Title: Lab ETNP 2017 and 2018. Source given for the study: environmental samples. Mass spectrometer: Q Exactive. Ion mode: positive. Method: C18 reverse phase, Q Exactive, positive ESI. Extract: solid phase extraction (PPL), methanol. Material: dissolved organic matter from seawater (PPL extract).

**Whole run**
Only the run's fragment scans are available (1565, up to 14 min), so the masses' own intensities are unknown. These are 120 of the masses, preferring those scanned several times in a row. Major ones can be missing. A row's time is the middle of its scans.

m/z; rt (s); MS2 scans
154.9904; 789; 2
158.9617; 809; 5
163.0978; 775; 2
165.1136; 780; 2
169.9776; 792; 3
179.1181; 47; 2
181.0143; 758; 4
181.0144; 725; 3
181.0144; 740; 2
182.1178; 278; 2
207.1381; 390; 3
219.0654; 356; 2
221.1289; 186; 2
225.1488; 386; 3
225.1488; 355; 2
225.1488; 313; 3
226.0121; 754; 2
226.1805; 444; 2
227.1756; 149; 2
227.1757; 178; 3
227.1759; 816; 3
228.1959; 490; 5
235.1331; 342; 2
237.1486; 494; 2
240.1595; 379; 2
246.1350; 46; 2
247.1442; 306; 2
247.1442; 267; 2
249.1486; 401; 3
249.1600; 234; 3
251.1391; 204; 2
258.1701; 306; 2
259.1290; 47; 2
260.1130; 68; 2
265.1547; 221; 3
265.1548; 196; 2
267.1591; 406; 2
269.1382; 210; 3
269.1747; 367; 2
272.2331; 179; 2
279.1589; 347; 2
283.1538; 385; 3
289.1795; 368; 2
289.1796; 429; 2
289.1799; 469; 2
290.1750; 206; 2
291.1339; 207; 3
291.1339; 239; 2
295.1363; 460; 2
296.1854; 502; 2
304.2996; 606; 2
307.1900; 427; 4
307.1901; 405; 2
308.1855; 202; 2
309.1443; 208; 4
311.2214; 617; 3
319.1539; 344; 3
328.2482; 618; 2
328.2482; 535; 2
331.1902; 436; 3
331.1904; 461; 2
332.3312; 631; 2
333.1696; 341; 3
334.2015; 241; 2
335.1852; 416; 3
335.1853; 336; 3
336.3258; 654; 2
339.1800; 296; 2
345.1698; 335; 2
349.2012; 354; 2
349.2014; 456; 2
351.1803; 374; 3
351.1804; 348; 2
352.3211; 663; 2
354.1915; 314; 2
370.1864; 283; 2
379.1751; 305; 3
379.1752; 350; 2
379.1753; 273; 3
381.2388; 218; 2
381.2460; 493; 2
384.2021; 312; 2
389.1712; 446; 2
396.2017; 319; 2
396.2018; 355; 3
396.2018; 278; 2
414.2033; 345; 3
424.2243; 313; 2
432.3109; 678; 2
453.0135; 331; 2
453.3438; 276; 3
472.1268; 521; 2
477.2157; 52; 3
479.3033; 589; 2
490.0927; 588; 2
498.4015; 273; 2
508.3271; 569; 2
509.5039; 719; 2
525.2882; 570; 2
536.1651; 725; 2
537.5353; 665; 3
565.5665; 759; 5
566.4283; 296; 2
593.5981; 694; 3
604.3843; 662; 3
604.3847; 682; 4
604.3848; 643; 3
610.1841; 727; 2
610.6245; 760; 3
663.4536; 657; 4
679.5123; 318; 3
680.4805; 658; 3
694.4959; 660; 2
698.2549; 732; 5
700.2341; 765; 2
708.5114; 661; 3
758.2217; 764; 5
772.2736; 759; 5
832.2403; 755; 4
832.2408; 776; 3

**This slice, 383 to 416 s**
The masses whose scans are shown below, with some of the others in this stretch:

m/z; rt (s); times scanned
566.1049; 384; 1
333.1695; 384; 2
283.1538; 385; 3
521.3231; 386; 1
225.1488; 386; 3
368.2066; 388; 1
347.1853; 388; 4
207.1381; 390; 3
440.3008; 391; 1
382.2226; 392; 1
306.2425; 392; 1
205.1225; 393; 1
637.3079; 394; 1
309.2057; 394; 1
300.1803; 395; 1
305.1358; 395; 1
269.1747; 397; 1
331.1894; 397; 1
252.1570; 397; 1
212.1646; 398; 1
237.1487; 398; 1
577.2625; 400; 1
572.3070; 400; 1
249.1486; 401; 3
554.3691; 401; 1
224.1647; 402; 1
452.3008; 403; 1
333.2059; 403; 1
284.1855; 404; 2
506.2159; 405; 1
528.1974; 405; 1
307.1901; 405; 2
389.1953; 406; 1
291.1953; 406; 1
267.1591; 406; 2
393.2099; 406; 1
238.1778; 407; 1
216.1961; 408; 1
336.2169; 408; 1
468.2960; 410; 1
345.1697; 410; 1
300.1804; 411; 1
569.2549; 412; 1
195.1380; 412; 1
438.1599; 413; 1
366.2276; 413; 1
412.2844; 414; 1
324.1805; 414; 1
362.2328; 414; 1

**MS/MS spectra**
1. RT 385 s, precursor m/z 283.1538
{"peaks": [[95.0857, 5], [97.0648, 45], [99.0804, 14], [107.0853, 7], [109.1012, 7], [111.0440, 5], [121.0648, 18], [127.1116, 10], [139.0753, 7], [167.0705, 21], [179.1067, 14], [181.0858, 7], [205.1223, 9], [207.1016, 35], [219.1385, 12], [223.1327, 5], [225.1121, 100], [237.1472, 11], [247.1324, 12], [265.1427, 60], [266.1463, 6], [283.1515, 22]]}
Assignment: Ion C15H23O5+, likely [M+H]+ of C15H22O5; structure open. (p = 0.95).
Annotated peaks:
283.1515: precursor
265.1427: C15H21O4+
247.1324: C15H19O3+
225.1121: C12H17O4+
223.1327: C13H19O3+
219.1385: C14H19O2+
207.1016: C12H15O3+
205.1223: C13H17O2+
181.0858: C10H13O3+
179.1067: C11H15O2+
167.0705: C9H11O3+
139.0753: C8H11O2+
127.1116: C8H15O+
121.0648: C8H9O+
111.0440: C6H7O2+
109.1012: C8H13+
107.0853: C8H11+
99.0804: C6H11O+
97.0648: C6H9O+
95.0857: C7H11+

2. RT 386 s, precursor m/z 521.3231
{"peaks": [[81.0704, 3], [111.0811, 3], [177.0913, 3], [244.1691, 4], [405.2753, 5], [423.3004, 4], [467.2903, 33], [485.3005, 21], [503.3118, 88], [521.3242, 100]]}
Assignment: Precursor loses H2O to 503.3118, 3 H2O to 467.2903. Tentative formulas, best first: C28H45N2O7+ 0.66. If right, neutral C28H44N2O7, [M+H]+. Assuming C28H45N2O7+: peaks explained: 503.3118 C28H43N2O6+, 485.3005 C28H41N2O5+, 467.2903 C28H39N2O4+, 423.3004 C27H39N2O2+, 405.2753 C23H37N2O4+, 244.1691 C16H22NO+. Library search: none.

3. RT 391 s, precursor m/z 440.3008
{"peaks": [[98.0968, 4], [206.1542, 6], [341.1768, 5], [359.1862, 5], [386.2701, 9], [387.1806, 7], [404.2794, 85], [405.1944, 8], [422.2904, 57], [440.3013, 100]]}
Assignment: Ion C24H42NO6+, likely [M+H]+ of C24H41NO6; structure open. (p = 0.77).
Annotated peaks:
440.3013: precursor
422.2904: C24H40NO5+
404.2794: C24H38NO4+
386.2701: C24H36NO3+
206.1542: C13H20NO+
98.0968: C6H12N+

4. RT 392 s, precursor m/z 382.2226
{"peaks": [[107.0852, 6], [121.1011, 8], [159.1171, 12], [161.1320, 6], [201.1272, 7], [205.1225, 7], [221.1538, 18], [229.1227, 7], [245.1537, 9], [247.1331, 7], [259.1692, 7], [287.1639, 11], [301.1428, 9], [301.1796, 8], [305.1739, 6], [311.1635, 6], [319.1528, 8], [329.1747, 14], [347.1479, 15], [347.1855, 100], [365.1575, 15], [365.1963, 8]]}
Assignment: Ion C20H32NO6+, likely [M+NH4]+ of C20H28O6; structure open. (p = 0.98).
Annotated peaks:
365.1963: C20H29O6+
347.1855: C20H27O5+
329.1747: C20H25O4+
311.1635: C20H23O3+
305.1739: C18H25O4+
301.1796: C19H25O3+
301.1428: C18H21O4+
287.1639: C18H23O3+
259.1692: C17H23O2+
247.1331: C15H19O3+
245.1537: C16H21O2+
221.1538: C14H21O2+
205.1225: C13H17O2+
201.1272: C14H17O+
161.1320: C12H17+
159.1171: C12H15+
121.1011: C9H13+
107.0852: C8H11+

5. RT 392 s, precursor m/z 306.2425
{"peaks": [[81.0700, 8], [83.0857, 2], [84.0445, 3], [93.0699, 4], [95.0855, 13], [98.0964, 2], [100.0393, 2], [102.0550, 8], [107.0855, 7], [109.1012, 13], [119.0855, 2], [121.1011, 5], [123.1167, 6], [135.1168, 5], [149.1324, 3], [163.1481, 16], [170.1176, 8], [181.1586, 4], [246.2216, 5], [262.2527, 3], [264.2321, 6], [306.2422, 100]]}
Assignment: The ion is C19H32NO2+. (p = 0.99).
Annotated peaks:
306.2422: precursor
264.2321: C17H30NO+
262.2527: C18H32N+
246.2216: C17H28N+
181.1586: C12H21O+
170.1176: C9H16NO2+
163.1481: C12H19+
149.1324: C11H17+
135.1168: C10H15+
123.1167: C9H15+
121.1011: C9H13+
119.0855: C9H11+
109.1012: C8H13+
107.0855: C8H11+
102.0550: C4H8NO2+
100.0393: C4H6NO2+
98.0964: C6H12N+
95.0855: C7H11+
93.0699: C7H9+
84.0445: C4H6NO+
83.0857: C6H11+
81.0700: C6H9+

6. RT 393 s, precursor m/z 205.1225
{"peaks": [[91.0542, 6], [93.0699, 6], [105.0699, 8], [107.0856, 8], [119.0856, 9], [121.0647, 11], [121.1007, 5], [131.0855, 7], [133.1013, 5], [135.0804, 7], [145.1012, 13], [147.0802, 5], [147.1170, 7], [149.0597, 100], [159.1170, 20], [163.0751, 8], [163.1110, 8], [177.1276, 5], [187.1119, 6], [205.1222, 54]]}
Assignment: The ion is C13H17O2+. (p = 1.00).
Annotated peaks:
205.1222: precursor
187.1119: C13H15O+
177.1276: C12H17O+
163.1110: C11H15O+
163.0751: C10H11O2+
159.1170: C12H15+
149.0597: C9H9O2+
147.1170: C11H15+
147.0802: C10H11O+
145.1012: C11H13+
135.0804: C9H11O+
133.1013: C10H13+
131.0855: C10H11+
121.1007: C9H13+
121.0647: C8H9O+
119.0856: C9H11+
107.0856: C8H11+
105.0699: C8H9+
93.0699: C7H9+
91.0542: C7H7+

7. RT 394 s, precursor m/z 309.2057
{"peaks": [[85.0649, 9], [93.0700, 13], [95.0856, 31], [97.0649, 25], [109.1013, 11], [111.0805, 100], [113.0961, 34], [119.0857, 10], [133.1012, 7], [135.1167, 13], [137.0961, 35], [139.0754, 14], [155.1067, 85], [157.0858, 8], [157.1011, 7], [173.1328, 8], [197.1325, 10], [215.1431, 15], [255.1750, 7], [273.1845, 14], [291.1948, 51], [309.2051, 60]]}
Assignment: The ion is C18H29O4+. (p = 0.99).
Annotated peaks:
309.2051: precursor
291.1948: C18H27O3+
273.1845: C18H25O2+
255.1750: C18H23O+
215.1431: C15H19O+
197.1325: C15H17+
173.1328: C13H17+
157.1011: C12H13+
157.0858: C8H13O3+
155.1067: C9H15O2+
139.0754: C8H11O2+
137.0961: C9H13O+
135.1167: C10H15+
133.1012: C10H13+
119.0857: C9H11+
113.0961: C7H13O+
111.0805: C7H11O+
109.1013: C8H13+
97.0649: C6H9O+
95.0856: C7H11+
93.0700: C7H9+
85.0649: C5H9O+

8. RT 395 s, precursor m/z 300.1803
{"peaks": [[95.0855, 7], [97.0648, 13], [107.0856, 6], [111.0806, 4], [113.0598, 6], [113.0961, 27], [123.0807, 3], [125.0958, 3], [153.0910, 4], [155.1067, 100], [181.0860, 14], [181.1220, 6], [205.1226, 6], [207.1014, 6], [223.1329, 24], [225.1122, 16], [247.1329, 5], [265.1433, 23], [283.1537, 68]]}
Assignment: Ion C15H26NO5+, likely [M+NH4]+ of C15H22O5; structure open. (p = 0.99).
Annotated peaks:
283.1537: C15H23O5+
265.1433: C15H21O4+
247.1329: C15H19O3+
225.1122: C12H17O4+
223.1329: C13H19O3+
207.1014: C12H15O3+
205.1226: C13H17O2+
181.1220: C11H17O2+
181.0860: C10H13O3+
155.1067: C9H15O2+
153.0910: C9H13O2+
113.0961: C7H13O+
113.0598: C6H9O2+
107.0856: C8H11+
97.0648: C6H9O+
95.0855: C7H11+

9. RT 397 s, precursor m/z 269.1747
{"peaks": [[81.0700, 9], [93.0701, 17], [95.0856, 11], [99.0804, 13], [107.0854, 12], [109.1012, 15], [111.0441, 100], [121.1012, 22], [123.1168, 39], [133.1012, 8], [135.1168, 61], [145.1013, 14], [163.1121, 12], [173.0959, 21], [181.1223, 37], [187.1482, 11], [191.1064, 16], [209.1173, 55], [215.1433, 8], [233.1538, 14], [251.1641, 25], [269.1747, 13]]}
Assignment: The ion is C15H25O4+. (p = 1.00).
Annotated peaks:
269.1747: precursor
251.1641: C15H23O3+
233.1538: C15H21O2+
215.1433: C15H19O+
209.1173: C12H17O3+
191.1064: C12H15O2+
187.1482: C14H19+
181.1223: C11H17O2+
173.0959: C12H13O+
163.1121: C11H15O+
145.1013: C11H13+
135.1168: C10H15+
133.1012: C10H13+
123.1168: C9H15+
121.1012: C9H13+
111.0441: C6H7O2+
109.1012: C8H13+
107.0854: C8H11+
99.0804: C6H11O+
95.0856: C7H11+
93.0701: C7H9+
81.0700: C6H9+

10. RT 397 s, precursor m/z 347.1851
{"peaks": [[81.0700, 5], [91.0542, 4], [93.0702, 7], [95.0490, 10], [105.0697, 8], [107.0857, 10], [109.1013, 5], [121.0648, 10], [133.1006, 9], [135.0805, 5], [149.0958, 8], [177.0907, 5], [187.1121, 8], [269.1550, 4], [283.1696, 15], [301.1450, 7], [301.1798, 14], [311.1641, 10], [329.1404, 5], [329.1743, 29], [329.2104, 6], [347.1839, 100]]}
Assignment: The ion is C20H27O5+. (p = 1.00).
Annotated peaks:
347.1839: precursor
329.1743: C20H25O4+
311.1641: C20H23O3+
301.1798: C19H25O3+
283.1696: C19H23O2+
187.1121: C13H15O+
177.0907: C11H13O2+
149.0958: C10H13O+
135.0805: C9H11O+
133.1006: C10H13+
121.0648: C8H9O+
109.1013: C8H13+
107.0857: C8H11+
105.0697: C8H9+
95.0490: C6H7O+
93.0702: C7H9+
91.0542: C7H7+
81.0700: C6H9+

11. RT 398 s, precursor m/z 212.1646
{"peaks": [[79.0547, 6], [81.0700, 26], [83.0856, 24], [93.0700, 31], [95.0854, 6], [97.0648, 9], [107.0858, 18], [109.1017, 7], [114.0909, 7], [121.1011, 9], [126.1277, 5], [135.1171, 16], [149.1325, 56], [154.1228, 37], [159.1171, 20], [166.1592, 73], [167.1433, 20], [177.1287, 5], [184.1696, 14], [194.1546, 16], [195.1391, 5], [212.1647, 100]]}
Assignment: The ion is C12H22NO2+. (p = 1.00).
Annotated peaks:
212.1647: precursor
194.1546: C12H20NO+
184.1696: C11H22NO+
167.1433: C11H19O+
166.1592: C11H20N+
159.1171: C12H15+
154.1228: C9H16NO+
149.1325: C11H17+
135.1171: C10H15+
126.1277: C8H16N+
121.1011: C9H13+
114.0909: C6H12NO+
109.1017: C8H13+
107.0858: C8H11+
97.0648: C6H9O+
95.0854: C7H11+
93.0700: C7H9+
83.0856: C6H11+
81.0700: C6H9+
79.0547: C6H7+

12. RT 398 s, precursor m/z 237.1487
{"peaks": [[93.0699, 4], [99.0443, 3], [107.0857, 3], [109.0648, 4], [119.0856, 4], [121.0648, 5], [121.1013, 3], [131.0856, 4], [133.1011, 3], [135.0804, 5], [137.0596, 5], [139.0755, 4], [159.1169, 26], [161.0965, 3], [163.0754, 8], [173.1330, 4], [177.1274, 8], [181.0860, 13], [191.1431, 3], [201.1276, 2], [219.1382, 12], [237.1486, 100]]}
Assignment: Ion C14H21O3+, likely [M+H]+ of C14H20O3; structure open. (p = 0.90).
Annotated peaks:
237.1486: precursor
219.1382: C14H19O2+
201.1276: C14H17O+
191.1431: C13H19O+
181.0860: C10H13O3+
177.1274: C12H17O+
173.1330: C13H17+
163.0754: C10H11O2+
161.0965: C11H13O+
159.1169: C12H15+
139.0755: C8H11O2+
137.0596: C8H9O2+
135.0804: C9H11O+
133.1011: C10H13+
131.0856: C10H11+
121.1013: C9H13+
121.0648: C8H9O+
119.0856: C9H11+
109.0648: C7H9O+
107.0857: C8H11+
99.0443: C5H7O2+
93.0699: C7H9+

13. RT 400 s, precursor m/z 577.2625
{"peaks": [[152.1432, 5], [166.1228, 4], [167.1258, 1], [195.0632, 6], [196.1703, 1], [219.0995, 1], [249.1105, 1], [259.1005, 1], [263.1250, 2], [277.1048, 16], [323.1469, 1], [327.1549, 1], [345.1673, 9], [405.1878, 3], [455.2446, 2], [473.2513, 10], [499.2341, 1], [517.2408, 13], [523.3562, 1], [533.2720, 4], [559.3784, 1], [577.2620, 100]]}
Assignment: Ion C28H42NaO11+, likely [M+Na]+ of C28H42O11; structure open. (p = 0.95).
Annotated peaks:
577.2620: precursor
533.2720: C27H42NaO9+
517.2408: C26H38NaO9+
499.2341: C28H35O8+
473.2513: C25H38NaO7+
405.1878: C20H30NaO7+
345.1673: C18H26NaO5+
323.1469: C15H24NaO6+
277.1048: C13H18NaO5+
263.1250: C13H20NaO4+
249.1105: C12H18NaO4+
219.0995: C11H16NaO3+
195.0632: C8H12NaO4+

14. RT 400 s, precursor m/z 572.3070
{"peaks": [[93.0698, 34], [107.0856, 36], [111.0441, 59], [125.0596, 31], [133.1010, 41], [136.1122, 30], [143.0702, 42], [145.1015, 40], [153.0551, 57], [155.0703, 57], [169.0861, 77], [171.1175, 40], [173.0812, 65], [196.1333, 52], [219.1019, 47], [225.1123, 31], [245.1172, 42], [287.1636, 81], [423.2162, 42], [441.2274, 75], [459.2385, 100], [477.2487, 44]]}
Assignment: Comes out with scan 13, and the two masses fit one molecule, C28H42O11, as [M+Na]+ there and [M+NH4]+ here. So this ion is probably C28H46NO11+.
Annotated peaks:
477.2487: C26H37O8+
459.2385: C26H35O7+
441.2274: C26H33O6+
423.2162: C26H31O5+
287.1636: C18H23O3+
245.1172: C15H17O3+
225.1123: C12H17O4+
219.1019: C13H15O3+
196.1333: C11H18NO2+
173.0812: C8H13O4+
171.1175: C13H15+
169.0861: C9H13O3+
155.0703: C8H11O3+
153.0551: C8H9O3+
145.1015: C11H13+
143.0702: C7H11O3+
133.1010: C10H13+
125.0596: C7H9O2+
111.0441: C6H7O2+
107.0856: C8H11+
93.0698: C7H9+

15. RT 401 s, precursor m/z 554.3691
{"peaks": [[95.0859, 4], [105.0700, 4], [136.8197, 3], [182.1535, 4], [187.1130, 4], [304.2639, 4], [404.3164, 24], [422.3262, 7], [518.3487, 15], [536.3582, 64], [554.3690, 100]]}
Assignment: The ion is C30H52NO8+. This scan alone may not settle the call. (p = 0.93).
Annotated peaks:
554.3690: precursor
536.3582: C30H50NO7+
518.3487: C30H48NO6+
422.3262: C25H44NO4+
404.3164: C25H42NO3+
304.2639: C20H34NO+
182.1535: C11H20NO+
105.0700: C8H9+
95.0859: C7H11+

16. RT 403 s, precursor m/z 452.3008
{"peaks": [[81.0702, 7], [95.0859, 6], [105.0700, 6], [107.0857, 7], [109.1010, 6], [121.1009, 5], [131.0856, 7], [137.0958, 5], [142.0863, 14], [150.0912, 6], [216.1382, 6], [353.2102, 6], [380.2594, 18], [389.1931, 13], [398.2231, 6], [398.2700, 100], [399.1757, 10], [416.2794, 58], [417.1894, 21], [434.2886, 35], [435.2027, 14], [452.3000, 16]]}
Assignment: Ion C25H42NO6+, likely [M+H]+ of C25H41NO6; structure open. (p = 0.83).
Annotated peaks:
452.3000: precursor
416.2794: C25H38NO4+
398.2700: C25H36NO3+
380.2594: C25H34NO2+
353.2102: C23H29O3+
216.1382: C14H18NO+
150.0912: C9H12NO+
142.0863: C7H12NO2+
137.0958: C9H13O+
131.0856: C10H11+
121.1009: C9H13+
109.1010: C8H13+
107.0857: C8H11+
105.0700: C8H9+
95.0859: C7H11+
81.0702: C6H9+

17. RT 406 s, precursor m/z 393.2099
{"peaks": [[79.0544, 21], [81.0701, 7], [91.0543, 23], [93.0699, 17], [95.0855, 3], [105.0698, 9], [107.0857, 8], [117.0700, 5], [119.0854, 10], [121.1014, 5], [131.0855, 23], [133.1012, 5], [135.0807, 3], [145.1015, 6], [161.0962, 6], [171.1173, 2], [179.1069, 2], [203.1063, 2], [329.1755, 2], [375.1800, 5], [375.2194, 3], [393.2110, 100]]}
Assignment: Tentative formulas, best first: C22H33O4S+ 0.84. Assuming C22H33O4S+: peaks explained: 329.1755 C20H25O4+, 203.1063 C13H15O2+, 179.1069 C11H15O2+, 171.1173 C13H15+, 161.0962 C11H13O+, 145.1015 C11H13+, 135.0807 C9H11O+, 133.1012 C10H13+, 131.0855 C10H11+, 121.1014 C9H13+, 119.0854 C9H11+, 117.0700 C9H9+, 107.0857 C8H11+, 105.0698 C8H9+, 95.0855 C7H11+, 93.0699 C7H9+, 91.0543 C7H7+, 81.0701 C6H9+, 79.0544 C6H7+. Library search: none.

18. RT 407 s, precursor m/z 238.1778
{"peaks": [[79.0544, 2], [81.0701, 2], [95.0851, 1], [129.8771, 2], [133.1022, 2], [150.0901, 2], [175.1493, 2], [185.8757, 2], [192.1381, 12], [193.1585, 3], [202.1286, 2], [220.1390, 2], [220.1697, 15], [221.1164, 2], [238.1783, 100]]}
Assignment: The ion is C12H25NNaO2+. This ion alone may not settle the call.

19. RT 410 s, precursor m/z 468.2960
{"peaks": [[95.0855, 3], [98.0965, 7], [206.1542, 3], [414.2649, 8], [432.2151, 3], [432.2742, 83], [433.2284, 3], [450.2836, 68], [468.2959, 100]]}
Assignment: Ion C25H42NO7+, likely [M+H]+ of C25H41NO7; structure open. (p = 0.85).
Annotated peaks:
468.2959: precursor
432.2742: C25H38NO5+
414.2649: C25H36NO4+
98.0965: C6H12N+

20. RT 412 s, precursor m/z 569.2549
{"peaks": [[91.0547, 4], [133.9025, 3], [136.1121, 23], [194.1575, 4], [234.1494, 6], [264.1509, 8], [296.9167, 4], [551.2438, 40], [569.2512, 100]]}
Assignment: Precursor loses H2O to 551.2438. Small ions: 136.1121 C9H14N+. No confident formula. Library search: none.

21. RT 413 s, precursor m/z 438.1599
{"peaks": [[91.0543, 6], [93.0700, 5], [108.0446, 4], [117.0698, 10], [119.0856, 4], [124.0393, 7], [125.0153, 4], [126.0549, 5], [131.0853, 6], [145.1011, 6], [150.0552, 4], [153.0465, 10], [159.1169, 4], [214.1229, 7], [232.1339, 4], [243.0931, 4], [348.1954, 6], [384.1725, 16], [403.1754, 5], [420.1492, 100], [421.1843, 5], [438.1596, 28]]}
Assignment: Precursor loses H2O to 420.1492. Small ions: 145.1011 C11H13+, 131.0853 C10H11+, 124.0393 C6H6NO2+, 117.0698 C9H9+, 93.0700 C7H9+, 91.0543 C7H7+. Tentative formulas, best first: C23H30Cl2NO3+ 0.09. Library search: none.

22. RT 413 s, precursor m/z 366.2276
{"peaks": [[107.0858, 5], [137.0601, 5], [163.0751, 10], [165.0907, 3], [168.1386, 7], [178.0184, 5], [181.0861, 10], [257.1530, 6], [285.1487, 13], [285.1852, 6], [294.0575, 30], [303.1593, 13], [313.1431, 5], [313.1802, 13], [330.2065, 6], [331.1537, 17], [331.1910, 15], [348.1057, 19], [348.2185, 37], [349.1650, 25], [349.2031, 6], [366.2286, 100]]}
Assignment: Best ion formula, uncertain: C20H32NO5+.

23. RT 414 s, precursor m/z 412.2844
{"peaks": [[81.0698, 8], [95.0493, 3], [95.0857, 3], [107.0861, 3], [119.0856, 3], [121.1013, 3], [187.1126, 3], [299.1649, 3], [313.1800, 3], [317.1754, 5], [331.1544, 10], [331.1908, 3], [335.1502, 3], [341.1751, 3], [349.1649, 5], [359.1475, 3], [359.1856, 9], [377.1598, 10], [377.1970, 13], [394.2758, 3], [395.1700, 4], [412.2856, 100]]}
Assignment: Best ion formula, uncertain: C26H38NO3+.

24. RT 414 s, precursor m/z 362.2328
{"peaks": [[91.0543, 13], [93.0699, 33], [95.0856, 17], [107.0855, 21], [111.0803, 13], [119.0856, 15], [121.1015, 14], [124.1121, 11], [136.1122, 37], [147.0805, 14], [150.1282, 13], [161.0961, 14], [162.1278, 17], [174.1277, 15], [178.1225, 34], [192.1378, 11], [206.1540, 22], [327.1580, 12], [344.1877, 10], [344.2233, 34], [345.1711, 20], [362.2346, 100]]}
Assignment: Ion C21H32NO4+, likely [M+H]+ of C21H31NO4; structure open. (p = 0.82).
Annotated peaks:
362.2346: precursor
206.1540: C13H20NO+
192.1378: C12H18NO+
178.1225: C11H16NO+
174.1277: C12H16N+
162.1278: C11H16N+
161.0961: C11H13O+
150.1282: C10H16N+
147.0805: C10H11O+
136.1122: C9H14N+
124.1121: C8H14N+
121.1015: C9H13+
119.0856: C9H11+
111.0803: C7H11O+
107.0855: C8H11+
95.0856: C7H11+
93.0699: C7H9+
91.0543: C7H7+

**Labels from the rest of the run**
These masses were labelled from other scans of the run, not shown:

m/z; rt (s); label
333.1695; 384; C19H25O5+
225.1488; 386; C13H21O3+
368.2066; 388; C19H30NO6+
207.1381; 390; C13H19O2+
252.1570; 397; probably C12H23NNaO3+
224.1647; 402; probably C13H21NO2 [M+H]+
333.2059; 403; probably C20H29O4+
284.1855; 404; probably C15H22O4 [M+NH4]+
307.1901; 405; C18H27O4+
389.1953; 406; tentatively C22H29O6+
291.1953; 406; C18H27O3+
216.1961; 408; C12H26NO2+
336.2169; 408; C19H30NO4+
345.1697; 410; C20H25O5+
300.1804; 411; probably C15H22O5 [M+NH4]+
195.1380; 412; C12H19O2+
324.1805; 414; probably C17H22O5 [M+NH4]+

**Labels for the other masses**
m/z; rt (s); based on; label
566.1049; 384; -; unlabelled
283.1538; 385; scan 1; probably C15H22O5 [M+H]+
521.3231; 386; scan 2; unlabelled
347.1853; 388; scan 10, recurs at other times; C20H27O5+ (perhaps background, or a peak's tail)
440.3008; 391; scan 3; probably C24H41NO6 [M+H]+
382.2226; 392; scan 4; probably C20H28O6 [M+NH4]+
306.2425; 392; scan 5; C19H32NO2+
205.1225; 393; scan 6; C13H17O2+
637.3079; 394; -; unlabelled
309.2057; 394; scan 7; C18H29O4+
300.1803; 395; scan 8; probably C15H22O5 [M+NH4]+
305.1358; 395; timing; probably [M+Na]+ of the molecule that gives 300.1803 (C15H22O5)
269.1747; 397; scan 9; C15H25O4+
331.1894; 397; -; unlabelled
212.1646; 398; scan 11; C12H22NO2+
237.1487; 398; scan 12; probably C14H20O3 [M+H]+
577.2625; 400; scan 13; probably C28H42O11 [M+Na]+
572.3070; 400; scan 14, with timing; probably [M+NH4]+ of the molecule that gives 577.2625 (C28H42O11)
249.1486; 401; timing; probably [M+H-H2O]+ of the molecule that gives 284.1855 (C15H22O4)
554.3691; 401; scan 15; probably C30H52NO8+
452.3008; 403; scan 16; probably C25H41NO6 [M+H]+
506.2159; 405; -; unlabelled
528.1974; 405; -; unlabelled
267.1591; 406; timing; probably [M+H]+ of the molecule that gives 284.1855 (C15H22O4)
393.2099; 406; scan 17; unlabelled
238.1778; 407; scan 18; probably C12H25NNaO2+
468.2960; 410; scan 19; probably C25H41NO7 [M+H]+
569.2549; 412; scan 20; unlabelled
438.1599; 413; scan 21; unlabelled
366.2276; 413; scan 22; tentatively C20H32NO5+
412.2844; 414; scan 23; tentatively C26H38NO3+
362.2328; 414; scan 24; probably C21H31NO4 [M+H]+

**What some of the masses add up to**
- At 395 s, 2 masses probably come from one molecule, C15H22O5: 300.1803 [M+NH4]+ and 305.1358 [M+Na]+.
- At 400 s, 2 masses probably come from one molecule, C28H42O11: 577.2625 [M+Na]+ and 572.3070 [M+NH4]+.
- At 404 s, 3 masses probably come from one molecule, C15H22O4: 284.1855 [M+NH4]+, 267.1591 [M+H]+ and 249.1486 [M+H-H2O]+.